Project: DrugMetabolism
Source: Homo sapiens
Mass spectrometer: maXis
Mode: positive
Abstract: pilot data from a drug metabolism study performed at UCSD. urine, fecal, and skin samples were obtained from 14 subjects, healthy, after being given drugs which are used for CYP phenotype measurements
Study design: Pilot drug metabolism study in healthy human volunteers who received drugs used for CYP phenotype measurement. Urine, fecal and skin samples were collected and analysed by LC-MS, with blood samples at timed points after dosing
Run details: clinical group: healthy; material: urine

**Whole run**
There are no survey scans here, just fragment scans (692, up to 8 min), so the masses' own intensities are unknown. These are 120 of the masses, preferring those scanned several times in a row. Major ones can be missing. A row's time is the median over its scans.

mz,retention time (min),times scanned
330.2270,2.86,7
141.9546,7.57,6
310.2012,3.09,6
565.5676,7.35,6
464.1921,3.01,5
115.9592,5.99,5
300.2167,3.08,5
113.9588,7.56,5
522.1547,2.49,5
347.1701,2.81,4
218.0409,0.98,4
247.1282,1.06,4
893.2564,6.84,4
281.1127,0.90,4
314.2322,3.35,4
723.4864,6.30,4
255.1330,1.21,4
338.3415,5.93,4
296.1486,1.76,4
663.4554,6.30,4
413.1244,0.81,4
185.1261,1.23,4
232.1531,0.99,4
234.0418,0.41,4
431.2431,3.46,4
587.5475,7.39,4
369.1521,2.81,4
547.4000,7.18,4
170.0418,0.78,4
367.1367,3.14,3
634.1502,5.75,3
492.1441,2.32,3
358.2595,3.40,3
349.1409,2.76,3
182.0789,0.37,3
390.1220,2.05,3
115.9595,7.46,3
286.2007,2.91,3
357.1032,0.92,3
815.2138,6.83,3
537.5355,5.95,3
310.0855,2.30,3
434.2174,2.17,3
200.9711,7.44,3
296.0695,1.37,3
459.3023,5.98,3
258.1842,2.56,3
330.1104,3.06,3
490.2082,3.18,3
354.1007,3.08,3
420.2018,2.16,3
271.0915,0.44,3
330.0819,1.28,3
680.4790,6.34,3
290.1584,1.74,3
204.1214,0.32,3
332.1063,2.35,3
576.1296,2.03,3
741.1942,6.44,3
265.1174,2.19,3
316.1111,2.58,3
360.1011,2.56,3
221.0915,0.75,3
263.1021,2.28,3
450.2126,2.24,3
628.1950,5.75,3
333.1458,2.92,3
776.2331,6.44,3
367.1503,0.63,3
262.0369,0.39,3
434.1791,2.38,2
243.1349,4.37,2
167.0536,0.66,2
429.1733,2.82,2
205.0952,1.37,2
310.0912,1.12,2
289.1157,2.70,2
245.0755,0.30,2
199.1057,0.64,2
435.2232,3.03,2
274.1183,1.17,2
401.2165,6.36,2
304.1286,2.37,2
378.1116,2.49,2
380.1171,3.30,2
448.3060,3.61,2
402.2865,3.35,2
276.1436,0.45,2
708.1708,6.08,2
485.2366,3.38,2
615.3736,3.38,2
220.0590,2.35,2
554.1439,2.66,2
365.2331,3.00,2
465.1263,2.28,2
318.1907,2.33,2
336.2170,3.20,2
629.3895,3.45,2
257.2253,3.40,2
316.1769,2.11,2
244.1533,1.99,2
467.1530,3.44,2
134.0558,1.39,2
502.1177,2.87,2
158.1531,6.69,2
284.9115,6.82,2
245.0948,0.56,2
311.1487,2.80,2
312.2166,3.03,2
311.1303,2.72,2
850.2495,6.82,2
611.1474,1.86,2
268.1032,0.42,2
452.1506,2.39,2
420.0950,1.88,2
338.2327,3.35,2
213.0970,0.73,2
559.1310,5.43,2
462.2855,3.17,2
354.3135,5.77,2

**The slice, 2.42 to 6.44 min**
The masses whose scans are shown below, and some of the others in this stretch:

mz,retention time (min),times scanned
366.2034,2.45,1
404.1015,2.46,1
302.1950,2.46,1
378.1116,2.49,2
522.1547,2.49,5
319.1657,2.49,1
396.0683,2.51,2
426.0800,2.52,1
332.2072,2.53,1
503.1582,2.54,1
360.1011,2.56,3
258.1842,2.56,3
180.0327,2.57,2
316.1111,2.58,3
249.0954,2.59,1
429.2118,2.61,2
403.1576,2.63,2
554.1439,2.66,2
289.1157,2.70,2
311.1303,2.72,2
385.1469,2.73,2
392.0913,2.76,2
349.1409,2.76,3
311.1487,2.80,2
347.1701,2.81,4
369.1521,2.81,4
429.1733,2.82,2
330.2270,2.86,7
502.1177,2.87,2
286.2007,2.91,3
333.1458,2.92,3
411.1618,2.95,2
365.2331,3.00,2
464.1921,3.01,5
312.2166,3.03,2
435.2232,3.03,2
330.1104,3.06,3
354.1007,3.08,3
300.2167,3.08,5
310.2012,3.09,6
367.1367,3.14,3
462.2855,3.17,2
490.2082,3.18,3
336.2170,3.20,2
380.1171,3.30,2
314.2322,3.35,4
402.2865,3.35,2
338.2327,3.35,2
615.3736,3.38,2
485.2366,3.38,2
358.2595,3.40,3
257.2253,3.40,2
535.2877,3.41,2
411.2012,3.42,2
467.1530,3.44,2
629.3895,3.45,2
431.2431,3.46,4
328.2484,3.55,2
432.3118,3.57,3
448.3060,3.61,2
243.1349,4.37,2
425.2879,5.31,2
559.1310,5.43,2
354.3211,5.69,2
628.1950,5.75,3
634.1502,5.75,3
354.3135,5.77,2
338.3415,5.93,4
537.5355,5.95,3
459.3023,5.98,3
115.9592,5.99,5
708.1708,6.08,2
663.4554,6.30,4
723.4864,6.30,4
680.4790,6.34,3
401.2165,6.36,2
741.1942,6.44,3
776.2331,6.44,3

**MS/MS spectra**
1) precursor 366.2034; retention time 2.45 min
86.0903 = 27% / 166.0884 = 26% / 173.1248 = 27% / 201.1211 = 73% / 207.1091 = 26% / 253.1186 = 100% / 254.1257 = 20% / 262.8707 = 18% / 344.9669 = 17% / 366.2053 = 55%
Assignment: Tentatively Leu-Ser-Phe, CC(C)CC(N)C(=O)NC(CO)C(=O)NC(Cc1ccccc1)C(=O)O or a related isomer (C18H27N3O5, [M+H]+). Class: Polypeptides. This scan alone may not settle the call.
Fragment ions:
- 201.1211: C9H17N2O3+ loss of C9H11NO2
- 254.1257: C15H16N3O+
Possible structures for C18H27N3O5 [M+H]+ (probability):
- Leu-Ser-Phe, CC(C)CC(N)C(=O)NC(CO)C(=O)NC(Cc1ccccc1)C(=O)O (0.29)
- Ile-Ser-Phe, CCC(C)C(N)C(=O)NC(CO)C(=O)NC(Cc1ccccc1)C(=O)O (0.09)
- something else (0.62)

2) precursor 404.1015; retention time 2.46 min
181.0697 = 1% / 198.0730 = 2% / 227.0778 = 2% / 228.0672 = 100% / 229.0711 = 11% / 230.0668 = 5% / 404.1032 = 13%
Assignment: Tentative formulas, best first: C16H22NO9S+ 0.50. Precursor loses C6H8O6 to 228.0672.

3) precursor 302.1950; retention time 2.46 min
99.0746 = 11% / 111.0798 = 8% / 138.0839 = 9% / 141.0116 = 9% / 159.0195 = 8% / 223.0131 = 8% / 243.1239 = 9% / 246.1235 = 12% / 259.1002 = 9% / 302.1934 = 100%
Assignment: Best ion formula, uncertain: C15H28NO5+. This scan alone may not settle the call.

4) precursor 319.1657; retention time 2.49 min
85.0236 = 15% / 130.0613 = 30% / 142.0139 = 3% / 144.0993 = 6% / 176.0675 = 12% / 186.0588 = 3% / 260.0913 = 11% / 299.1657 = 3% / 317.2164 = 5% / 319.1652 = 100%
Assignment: Best ion formula, uncertain: C17H23N2O4+.

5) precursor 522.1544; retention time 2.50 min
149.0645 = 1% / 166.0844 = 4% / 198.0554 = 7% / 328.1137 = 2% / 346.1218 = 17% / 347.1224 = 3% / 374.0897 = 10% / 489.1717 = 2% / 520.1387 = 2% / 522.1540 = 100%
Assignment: C23H28N3O9S+; most likely C23H27N3O9S as [M+H]+. No structure assigned.
Fragment ions:
- 166.0844: C9H12NO2+
- 374.0897: C15H20NO8S+ loss of C8H8N2O
- 522.1540: precursor

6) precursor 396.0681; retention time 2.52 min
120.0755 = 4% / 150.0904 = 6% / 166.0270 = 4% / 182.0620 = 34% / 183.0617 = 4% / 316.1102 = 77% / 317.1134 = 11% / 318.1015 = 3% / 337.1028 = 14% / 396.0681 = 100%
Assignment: C16H18N3O5S2+; most likely C16H17N3O5S2 as [M+H]+. No structure assigned.
Fragment ions:
- 120.0755: C3H10N3O2+
- 150.0904: C9H12NO+
- 182.0620: C9H12NOS+
- 316.1102: C16H18N3O2S+ loss of SO3
- 396.0681: precursor
Possible structures for C16H17N3O5S2 [M+H]+ (probability):
- COc1c(C)cnc(CSc2nc3ccc(OS(=O)(=O)O)cc3[nH]2)c1C (in silico) (0.18)
- something else (0.82)

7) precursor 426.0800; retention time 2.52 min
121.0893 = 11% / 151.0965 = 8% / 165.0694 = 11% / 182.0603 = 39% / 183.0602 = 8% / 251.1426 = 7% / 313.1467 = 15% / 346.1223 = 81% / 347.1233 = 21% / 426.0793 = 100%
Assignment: C17H20N3O6S2+; most likely C17H19N3O6S2 as [M+H]+. No structure assigned. This scan alone may not settle the call.
Fragment ions:
- 346.1223: C17H20N3O3S+ loss of SO3
- 426.0793: precursor

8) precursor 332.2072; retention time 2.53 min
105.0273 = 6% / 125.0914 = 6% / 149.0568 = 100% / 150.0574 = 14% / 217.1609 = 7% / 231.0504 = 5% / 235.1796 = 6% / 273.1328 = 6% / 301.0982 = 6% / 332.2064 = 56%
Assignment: Best ion formula, uncertain: C16H30NO6+. This scan alone may not settle the call. Some main peaks are unassigned, so the spectrum may be mixed.

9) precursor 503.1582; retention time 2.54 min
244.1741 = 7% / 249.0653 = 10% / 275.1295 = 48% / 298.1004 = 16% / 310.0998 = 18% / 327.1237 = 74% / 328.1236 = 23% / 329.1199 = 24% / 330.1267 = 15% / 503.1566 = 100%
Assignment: C25H28ClN2O7+; most likely C25H27ClN2O7 as [M+H]+. No structure assigned.
Fragment ions:
- 298.1004: C18H17ClNO+
- 310.0998: C19H17ClNO+ loss of C6H11NO6
- 327.1237: C19H20ClN2O+ loss of C6H8O6
Possible structures for C25H27ClN2O7 [M+H]+ (probability):
- O=C(O)C1OC(Oc2cnc3c(c2)CCc2cc(Cl)ccc2C3=C2CCNCC2)C(O)C(O)C1O (0.53)
- something else (0.47)

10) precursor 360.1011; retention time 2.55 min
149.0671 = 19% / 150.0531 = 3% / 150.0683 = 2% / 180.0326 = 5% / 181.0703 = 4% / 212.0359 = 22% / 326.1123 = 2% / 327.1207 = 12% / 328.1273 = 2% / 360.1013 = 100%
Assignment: [M+H]+ of C17H17N3O4S. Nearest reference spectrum Omeprazole sulfide 5-carboxylic acid, COc1ccc2[nH]c(SCc3ncc(C(=O)O)c(OC)c3C)nc2c1; the fit is partial, so an isomer is as likely.
Fragment ions:
- 212.0359: C9H10NO3S+ loss of C8H8N2O
- 326.1123: C17H16N3O4+ loss of H2S
- 360.1013: precursor

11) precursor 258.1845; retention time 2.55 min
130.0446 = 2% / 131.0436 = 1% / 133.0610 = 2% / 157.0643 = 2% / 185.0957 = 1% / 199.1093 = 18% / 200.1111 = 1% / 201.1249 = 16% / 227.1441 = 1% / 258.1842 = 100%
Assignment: Composition C17H24NO+; not identified further. Class: Morphinans.
Fragment ions:
- 157.0643: C11H9O+ loss of C6H15N
- 185.0957: C13H13O+ loss of C4H11N
- 199.1093: C14H15O+ loss of C3H9N
- 201.1249: C14H17O+ loss of C3H7N
- 227.1441: C16H19O+ loss of CH5N
- 258.1842: precursor

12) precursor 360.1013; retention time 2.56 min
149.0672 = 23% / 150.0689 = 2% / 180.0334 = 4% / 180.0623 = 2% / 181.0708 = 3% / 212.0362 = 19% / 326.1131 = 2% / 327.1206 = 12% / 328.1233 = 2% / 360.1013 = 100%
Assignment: Tentative: Omeprazole sulfide 5-carboxylic acid (C17H17N3O4S, [M+H]+), COc1ccc2[nH]c(SCc3ncc(C(=O)O)c(OC)c3C)nc2c1, or a close isomer.
Fragment ions:
- 212.0362: C9H10NO3S+ loss of C8H8N2O
- 326.1131: C17H16N3O4+ loss of H2S
- 360.1013: precursor

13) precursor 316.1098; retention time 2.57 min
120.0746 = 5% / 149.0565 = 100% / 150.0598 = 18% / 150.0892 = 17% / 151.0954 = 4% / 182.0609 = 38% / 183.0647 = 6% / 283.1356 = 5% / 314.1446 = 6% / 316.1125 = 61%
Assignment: C16H18N3O2S+; most likely C16H17N3O2S as [M+H]+. No structure assigned. This scan alone may not settle the call.
Fragment ions:
- 120.0746: C3H10N3O2+ loss of C13H8S
- 150.0892: C9H12NO+ loss of C7H6N2OS
- 316.1125: precursor

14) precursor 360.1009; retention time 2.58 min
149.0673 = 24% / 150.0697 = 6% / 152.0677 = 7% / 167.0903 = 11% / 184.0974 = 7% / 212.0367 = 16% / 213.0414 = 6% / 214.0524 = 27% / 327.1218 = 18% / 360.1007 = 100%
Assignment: Likely Omeprazole sulfide 5-carboxylic acid, COc1ccc2nc(SCc3ncc(C(=O)O)c(OC)c3C)[nH]c2c1 (C17H17N3O4S, [M+H]+).
Fragment ions:
- 184.0974: C9H14NO3+ loss of C8H4N2OS
- 212.0367: C9H10NO3S+ loss of C8H8N2O
- 214.0524: C9H12NO3S+ loss of C8H6N2O
- 360.1007: precursor
Possible structures for C17H17N3O4S [M+H]+ (probability):
- Omeprazole sulfide 5-carboxylic acid, COc1ccc2nc(SCc3ncc(C(=O)O)c(OC)c3C)[nH]c2c1 (0.79)
- something else (0.21)

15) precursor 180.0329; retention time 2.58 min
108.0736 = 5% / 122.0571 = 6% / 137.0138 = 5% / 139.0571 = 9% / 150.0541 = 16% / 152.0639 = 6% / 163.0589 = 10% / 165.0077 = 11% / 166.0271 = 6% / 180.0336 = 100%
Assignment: Unassigned.

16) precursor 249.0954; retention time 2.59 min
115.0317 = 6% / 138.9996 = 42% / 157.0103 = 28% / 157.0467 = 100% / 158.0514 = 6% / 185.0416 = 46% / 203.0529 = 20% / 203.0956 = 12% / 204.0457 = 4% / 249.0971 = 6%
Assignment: Composition C10H17O7+; not identified further. This scan alone may not settle the call. Some main peaks are unassigned, so the spectrum may be mixed.

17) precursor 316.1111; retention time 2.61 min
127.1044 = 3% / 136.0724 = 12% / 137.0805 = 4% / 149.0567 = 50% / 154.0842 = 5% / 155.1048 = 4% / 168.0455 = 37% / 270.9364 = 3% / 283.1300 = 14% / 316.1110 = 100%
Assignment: C16H18N3O2S+; most likely C16H17N3O2S as [M+H]+. No structure assigned.
Fragment ions:
- 154.0842: C8H12NO2+ loss of C8H6N2S
- 168.0455: C8H10NOS+ loss of C8H8N2O
- 316.1110: precursor

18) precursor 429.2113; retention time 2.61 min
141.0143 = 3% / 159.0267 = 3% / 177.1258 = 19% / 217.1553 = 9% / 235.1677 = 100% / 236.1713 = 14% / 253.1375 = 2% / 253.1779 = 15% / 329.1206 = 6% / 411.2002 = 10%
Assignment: Best ion formula, uncertain: C21H33O9+.
Fragment ions:
- 177.1258: C12H17O+
- 235.1677: C15H23O2+ loss of C6H10O7
- 253.1779: C15H25O3+ loss of C6H8O6
- 329.1206: C15H21O8+ loss of C6H12O
- 411.2002: C21H31O8+ loss of H2O

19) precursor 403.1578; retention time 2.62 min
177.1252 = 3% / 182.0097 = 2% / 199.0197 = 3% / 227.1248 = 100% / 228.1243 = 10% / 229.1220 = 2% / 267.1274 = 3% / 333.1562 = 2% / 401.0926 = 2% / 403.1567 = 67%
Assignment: Best ion formula, uncertain: C16H28NaO10+. This ion alone may not settle the call.
Fragment ions:
- 227.1248: C10H20NaO4+ loss of C6H8O6
- 403.1567: precursor

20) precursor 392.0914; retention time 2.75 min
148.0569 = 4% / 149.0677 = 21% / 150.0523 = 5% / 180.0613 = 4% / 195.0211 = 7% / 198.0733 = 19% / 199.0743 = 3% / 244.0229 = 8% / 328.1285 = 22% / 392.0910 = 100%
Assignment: C17H18N3O6S+; most likely C17H17N3O6S as [M+H]+. No structure assigned. Class: Benzimidazoles.
Fragment ions:
- 180.0613: C4H10N3O5+
- 328.1285: C17H18N3O4+ loss of O2S
- 392.0910: precursor
Possible structures for C17H17N3O6S [M+H]+ (probability):
- COc1ccc2nc(S(=O)(=O)Cc3ncc(C(=O)O)c(OC)c3C)[nH]c2c1 (in silico) (0.17)
- something else (0.83)

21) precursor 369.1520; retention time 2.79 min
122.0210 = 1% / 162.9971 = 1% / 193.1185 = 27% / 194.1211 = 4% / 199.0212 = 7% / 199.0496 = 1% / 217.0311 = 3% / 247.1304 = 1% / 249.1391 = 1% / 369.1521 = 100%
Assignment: C16H26NaO8+; most likely C16H26O8 as [M+Na]+. No structure assigned.
Fragment ions:
- 193.1185: C10H18NaO2+ loss of C6H8O6
- 369.1521: precursor

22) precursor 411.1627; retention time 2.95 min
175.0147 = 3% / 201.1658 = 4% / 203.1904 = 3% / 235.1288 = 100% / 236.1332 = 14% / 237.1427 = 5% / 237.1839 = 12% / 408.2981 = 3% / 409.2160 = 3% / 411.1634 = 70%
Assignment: Best ion formula, uncertain: C18H28NaO9+.
Fragment ions:
- 235.1288: C12H20NaO3+ loss of C6H8O6
- 237.1427: C12H22NaO3+ loss of C6H6O6
- 411.1634: precursor

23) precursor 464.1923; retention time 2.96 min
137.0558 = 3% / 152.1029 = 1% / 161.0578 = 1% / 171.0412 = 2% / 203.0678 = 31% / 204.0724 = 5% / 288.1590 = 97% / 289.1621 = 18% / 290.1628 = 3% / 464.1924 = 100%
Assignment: C23H30NO9+; most likely C23H29NO9 as [M+H]+. No structure assigned. Class: Organooxygen compounds.
Fragment ions:
- 203.0678: C12H11O3+
- 288.1590: C17H22NO3+ loss of C6H8O6
- 464.1924: precursor
Possible structures for C23H29NO9 [M+H]+ (probability):
- COc1cc(C=CC=CC(=O)N2CCCCC2)ccc1OC1OC(C(=O)O)C(O)C(O)C1O (in silico) (0.20)
- something else (0.80)

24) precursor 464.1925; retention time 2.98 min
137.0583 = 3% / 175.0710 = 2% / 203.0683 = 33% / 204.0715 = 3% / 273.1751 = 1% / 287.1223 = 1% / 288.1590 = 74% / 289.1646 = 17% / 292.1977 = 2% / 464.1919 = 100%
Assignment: C23H30NO9+; most likely C23H29NO9 as [M+H]+. No structure assigned.
Fragment ions:
- 137.0583: C8H9O2+
- 203.0683: C12H11O3+
- 288.1590: C17H22NO3+ loss of C6H8O6
- 464.1919: precursor
Possible structures for C23H29NO9 [M+H]+ (probability):
- COc1cc(C=CC=CC(=O)N2CCCCC2)ccc1OC1OC(C(=O)O)C(O)C(O)C1O (in silico) (0.21)
- COc1ccc(C=CC=CC(=O)N2CCCCC2)cc1OC1OC(C(=O)O)C(O)C(O)C1O (in silico) (0.03)
- something else (0.76)

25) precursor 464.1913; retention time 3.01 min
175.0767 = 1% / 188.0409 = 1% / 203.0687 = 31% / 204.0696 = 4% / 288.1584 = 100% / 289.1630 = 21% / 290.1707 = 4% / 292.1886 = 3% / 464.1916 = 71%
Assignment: C23H30NO9+; most likely C23H29NO9 as [M+H]+. No structure assigned. Class: Organooxygen compounds.
Fragment ions:
- 203.0687: C12H11O3+
- 288.1584: C17H22NO3+ loss of C6H8O6
- 464.1916: precursor
Possible structures for C23H29NO9 [M+H]+ (probability):
- COc1cc(C=CC=CC(=O)N2CCCCC2)ccc1OC1OC(C(=O)O)C(O)C(O)C1O (in silico) (0.20)
- something else (0.80)

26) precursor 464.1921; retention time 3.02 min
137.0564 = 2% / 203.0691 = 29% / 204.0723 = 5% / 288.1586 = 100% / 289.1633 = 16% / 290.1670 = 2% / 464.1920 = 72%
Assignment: C23H30NO9+; most likely C23H29NO9 as [M+H]+. No structure assigned.
Fragment ions:
- 203.0691: C12H11O3+
- 288.1586: C17H22NO3+ loss of C6H8O6
- 464.1920: precursor
Possible structures for C23H29NO9 [M+H]+ (probability):
- COc1cc(C=CC=CC(=O)N2CCCCC2)ccc1OC1OC(C(=O)O)C(O)C(O)C1O (in silico) (0.20)
- something else (0.80)

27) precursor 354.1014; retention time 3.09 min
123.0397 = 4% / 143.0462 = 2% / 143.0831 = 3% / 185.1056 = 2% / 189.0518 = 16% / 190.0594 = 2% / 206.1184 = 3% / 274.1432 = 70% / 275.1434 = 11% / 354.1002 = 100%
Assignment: C16H20NO6S+; most likely C16H19NO6S as [M+H]+. No structure assigned.
Fragment ions:
- 189.0518: C11H9O3+ loss of C5H11NO3S
- 206.1184: C12H16NO2+ loss of C4H4O4S
- 274.1432: C16H20NO3+ loss of SO3
- 354.1002: precursor
Possible structures for C16H19NO6S [M+H]+ (probability):
- O=C(C=CC=Cc1ccc(OS(=O)(=O)O)c(O)c1)N1CCCCC1 (in silico) (0.08)
- O=C(C=CC=Cc1ccc(O)c(OS(=O)(=O)O)c1)N1CCCCC1 (in silico) (0.07)
- something else (0.85)

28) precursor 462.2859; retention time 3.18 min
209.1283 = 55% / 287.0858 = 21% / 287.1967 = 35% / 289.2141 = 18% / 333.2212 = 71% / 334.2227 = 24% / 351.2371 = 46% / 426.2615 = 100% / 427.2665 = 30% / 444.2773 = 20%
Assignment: Composition C26H40NO6+; not identified further.
Fragment ions:
- 287.1967: C19H27O2+ loss of C7H13NO4
- 289.2141: C19H29O2+ loss of C7H11NO4
- 333.2212: C24H29O+
- 426.2615: C26H36NO4+ loss of 2 H2O

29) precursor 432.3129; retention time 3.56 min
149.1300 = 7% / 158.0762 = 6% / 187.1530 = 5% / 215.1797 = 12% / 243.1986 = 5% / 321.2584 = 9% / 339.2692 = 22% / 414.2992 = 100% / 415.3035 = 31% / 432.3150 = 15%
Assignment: [M+H-H2O]+ of C26H43NO5: glycodeoxycholic acid, CC(CCC(=O)NCC(=O)O)C1CCC2C3CCC4CC(O)CCC4(C)C3CC(O)C12C, or an isomer much like it.
Fragment ions:
- 215.1797: C16H23+
- 321.2584: C24H33+
- 339.2692: C24H35O+ loss of C2H7NO3
- 414.2992: C26H40NO3+ loss of H2O
Possible structures (probability):
- glycodeoxycholic acid, CC(CCC(=O)NCC(=O)O)C1CCC2C3CCC4CC(O)CCC4(C)C3CC(O)C12C as [M+H-H2O]+ (0.48)
- CC(CCC(=O)NCC(=O)O)C1CCC2C3CC=C4CC(O)CCC4(C)C3CCC12C as [M+H]+ (0.04)
- Glycohyodeoxycholic acid, CC(CCC(=O)NCC(=O)O)C1CCC2C3CC(O)C4CC(O)CCC4(C)C3CCC12C as [M+H-H2O]+ (0.03)
- something else (0.45)

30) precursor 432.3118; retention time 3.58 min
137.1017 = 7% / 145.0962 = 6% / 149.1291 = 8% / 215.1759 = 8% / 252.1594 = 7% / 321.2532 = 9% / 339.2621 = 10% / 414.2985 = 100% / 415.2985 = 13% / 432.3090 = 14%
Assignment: Composition C26H42NO4+; not identified further.
Fragment ions:
- 252.1594: C14H22NO3+ loss of C12H20O
- 321.2532: C24H33+
- 414.2985: C26H40NO3+ loss of H2O
- 432.3090: precursor

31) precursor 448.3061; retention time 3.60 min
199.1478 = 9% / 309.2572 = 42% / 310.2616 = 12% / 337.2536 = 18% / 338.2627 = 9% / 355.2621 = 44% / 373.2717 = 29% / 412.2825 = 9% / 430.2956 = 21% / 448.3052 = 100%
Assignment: Composition C26H42NO5+; not identified further. Class: Steroids and steroid derivatives.
Fragment ions:
- 199.1478: C15H19+
- 309.2572: C23H33+ loss of C3H9NO5
- 337.2536: C24H33O+
- 355.2621: C24H35O2+ loss of C2H7NO3
- 373.2717: C24H37O3+ loss of C2H5NO2
- 412.2825: C26H38NO3+ loss of 2 H2O
- 430.2956: C26H40NO4+ loss of H2O
- 448.3052: precursor

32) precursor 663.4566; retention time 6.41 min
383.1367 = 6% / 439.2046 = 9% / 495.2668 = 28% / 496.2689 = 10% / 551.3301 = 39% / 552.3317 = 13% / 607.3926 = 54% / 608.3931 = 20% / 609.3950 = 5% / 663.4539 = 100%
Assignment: Level 2: Tris(2,4-di-tert-butylphenyl)phosphate | C42H63O4P | [M+H]+ | CC(C)(C)c1ccc(OP(=O)(Oc2ccc(C(C)(C)C)cc2C(C)(C)C)Oc2ccc(C(C)(C)C)cc2C(C)(C)C)c(C(C)(C)C)c1.
Fragment ions:
- 383.1367: C22H24O4P+
- 439.2046: C26H32O4P+
- 495.2668: C30H40O4P+ loss of C12H24
- 551.3301: C34H48O4P+ loss of C8H16
- 607.3926: C38H56O4P+ loss of C4H8
- 663.4539: precursor

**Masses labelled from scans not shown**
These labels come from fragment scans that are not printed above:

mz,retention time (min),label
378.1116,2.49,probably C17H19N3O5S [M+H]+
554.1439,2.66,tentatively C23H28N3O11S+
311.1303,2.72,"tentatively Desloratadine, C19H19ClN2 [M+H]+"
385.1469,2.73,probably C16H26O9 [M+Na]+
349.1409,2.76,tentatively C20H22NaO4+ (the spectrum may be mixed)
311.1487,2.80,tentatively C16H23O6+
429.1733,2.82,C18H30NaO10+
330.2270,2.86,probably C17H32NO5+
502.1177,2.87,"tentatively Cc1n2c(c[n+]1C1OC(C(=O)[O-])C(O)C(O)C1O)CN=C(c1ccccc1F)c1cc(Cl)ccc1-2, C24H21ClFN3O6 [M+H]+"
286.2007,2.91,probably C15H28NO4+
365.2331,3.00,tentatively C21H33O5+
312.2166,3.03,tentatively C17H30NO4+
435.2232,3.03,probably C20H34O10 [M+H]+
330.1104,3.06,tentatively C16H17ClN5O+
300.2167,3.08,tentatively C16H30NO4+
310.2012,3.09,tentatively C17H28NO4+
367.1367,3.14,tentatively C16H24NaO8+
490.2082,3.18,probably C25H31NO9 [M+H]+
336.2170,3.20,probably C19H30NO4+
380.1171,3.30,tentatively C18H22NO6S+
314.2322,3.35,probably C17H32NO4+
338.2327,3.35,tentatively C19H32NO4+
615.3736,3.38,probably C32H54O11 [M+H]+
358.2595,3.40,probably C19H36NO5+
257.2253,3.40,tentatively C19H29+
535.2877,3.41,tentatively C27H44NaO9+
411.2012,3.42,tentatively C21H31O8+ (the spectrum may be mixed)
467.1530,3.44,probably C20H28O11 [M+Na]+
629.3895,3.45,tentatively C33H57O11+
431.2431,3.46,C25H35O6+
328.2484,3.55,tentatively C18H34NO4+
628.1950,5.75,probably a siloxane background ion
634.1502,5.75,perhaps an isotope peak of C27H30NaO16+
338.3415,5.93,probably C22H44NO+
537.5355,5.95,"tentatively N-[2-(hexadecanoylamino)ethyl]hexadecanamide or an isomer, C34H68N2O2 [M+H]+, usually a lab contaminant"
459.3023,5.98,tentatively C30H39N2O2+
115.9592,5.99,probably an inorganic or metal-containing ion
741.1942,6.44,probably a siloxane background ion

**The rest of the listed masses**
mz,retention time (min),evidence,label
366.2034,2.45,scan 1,"tentatively Leu-Ser-Phe or an isomer, C18H27N3O5 [M+H]+"
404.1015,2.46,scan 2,unknown
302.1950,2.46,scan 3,tentatively C15H28NO5+
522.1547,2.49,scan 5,probably C23H27N3O9S [M+H]+
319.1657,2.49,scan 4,tentatively C17H23N2O4+
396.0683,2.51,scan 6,probably C16H17N3O5S2 [M+H]+
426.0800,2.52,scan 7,probably C17H19N3O6S2 [M+H]+
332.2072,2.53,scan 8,tentatively C16H30NO6+ (the spectrum may be mixed)
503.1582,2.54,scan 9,probably C25H27ClN2O7 [M+H]+
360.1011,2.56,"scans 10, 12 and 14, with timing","likely Omeprazole sulfide 5-carboxylic acid, C17H17N3O4S [M+H]+, though it may just be [M+H-H2O]+ of the molecule that gives 378.1116 (C17H19N3O5S)"
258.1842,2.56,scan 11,C17H24NO+
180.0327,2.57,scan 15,unknown
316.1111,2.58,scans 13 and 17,probably C16H17N3O2S [M+H]+
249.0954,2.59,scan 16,probably C10H17O7+ (the spectrum may be mixed)
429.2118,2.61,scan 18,tentatively C21H33O9+
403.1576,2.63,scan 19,tentatively C16H28NaO10+
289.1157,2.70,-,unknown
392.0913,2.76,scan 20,probably C17H17N3O6S [M+H]+
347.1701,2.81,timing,probably [M+H]+ of the molecule that gives 369.1521 (C16H26O8)
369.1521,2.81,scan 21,probably C16H26O8 [M+Na]+
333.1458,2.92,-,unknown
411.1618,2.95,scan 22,tentatively C18H28NaO9+
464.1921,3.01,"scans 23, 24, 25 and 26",probably C23H29NO9 [M+H]+
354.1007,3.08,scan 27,probably C16H19NO6S [M+H]+
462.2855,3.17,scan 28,C26H40NO6+
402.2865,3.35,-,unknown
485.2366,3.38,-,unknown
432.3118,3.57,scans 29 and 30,"glycodeoxycholic acid or an isomer, C26H43NO5 [M+H-H2O]+"
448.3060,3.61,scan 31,C26H42NO5+
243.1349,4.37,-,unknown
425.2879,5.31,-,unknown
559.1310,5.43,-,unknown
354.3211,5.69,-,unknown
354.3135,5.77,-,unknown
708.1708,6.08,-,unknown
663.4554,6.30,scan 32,"putatively Tris(2,4-di-tert-butylphenyl)phosphate, C42H63O4P [M+H]+, usually a lab contaminant"
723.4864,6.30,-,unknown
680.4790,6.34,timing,"probably [M+NH4]+ of the molecule that gives 663.4554 (putatively Tris(2,4-di-tert-butylphenyl)phosphate), usually a lab contaminant"
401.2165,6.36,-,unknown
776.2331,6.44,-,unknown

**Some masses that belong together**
- At 2.81 min, 2 masses probably come from one molecule, C16H26O8: 369.1521 [M+Na]+ and 347.1701 [M+H]+.
- At 6.30 min, 2 masses probably come from one molecule, putatively Tris(2,4-di-tert-butylphenyl)phosphate (C42H63O4P), usually a lab contaminant: 663.4554 [M+H]+ and 680.4790 [M+NH4]+.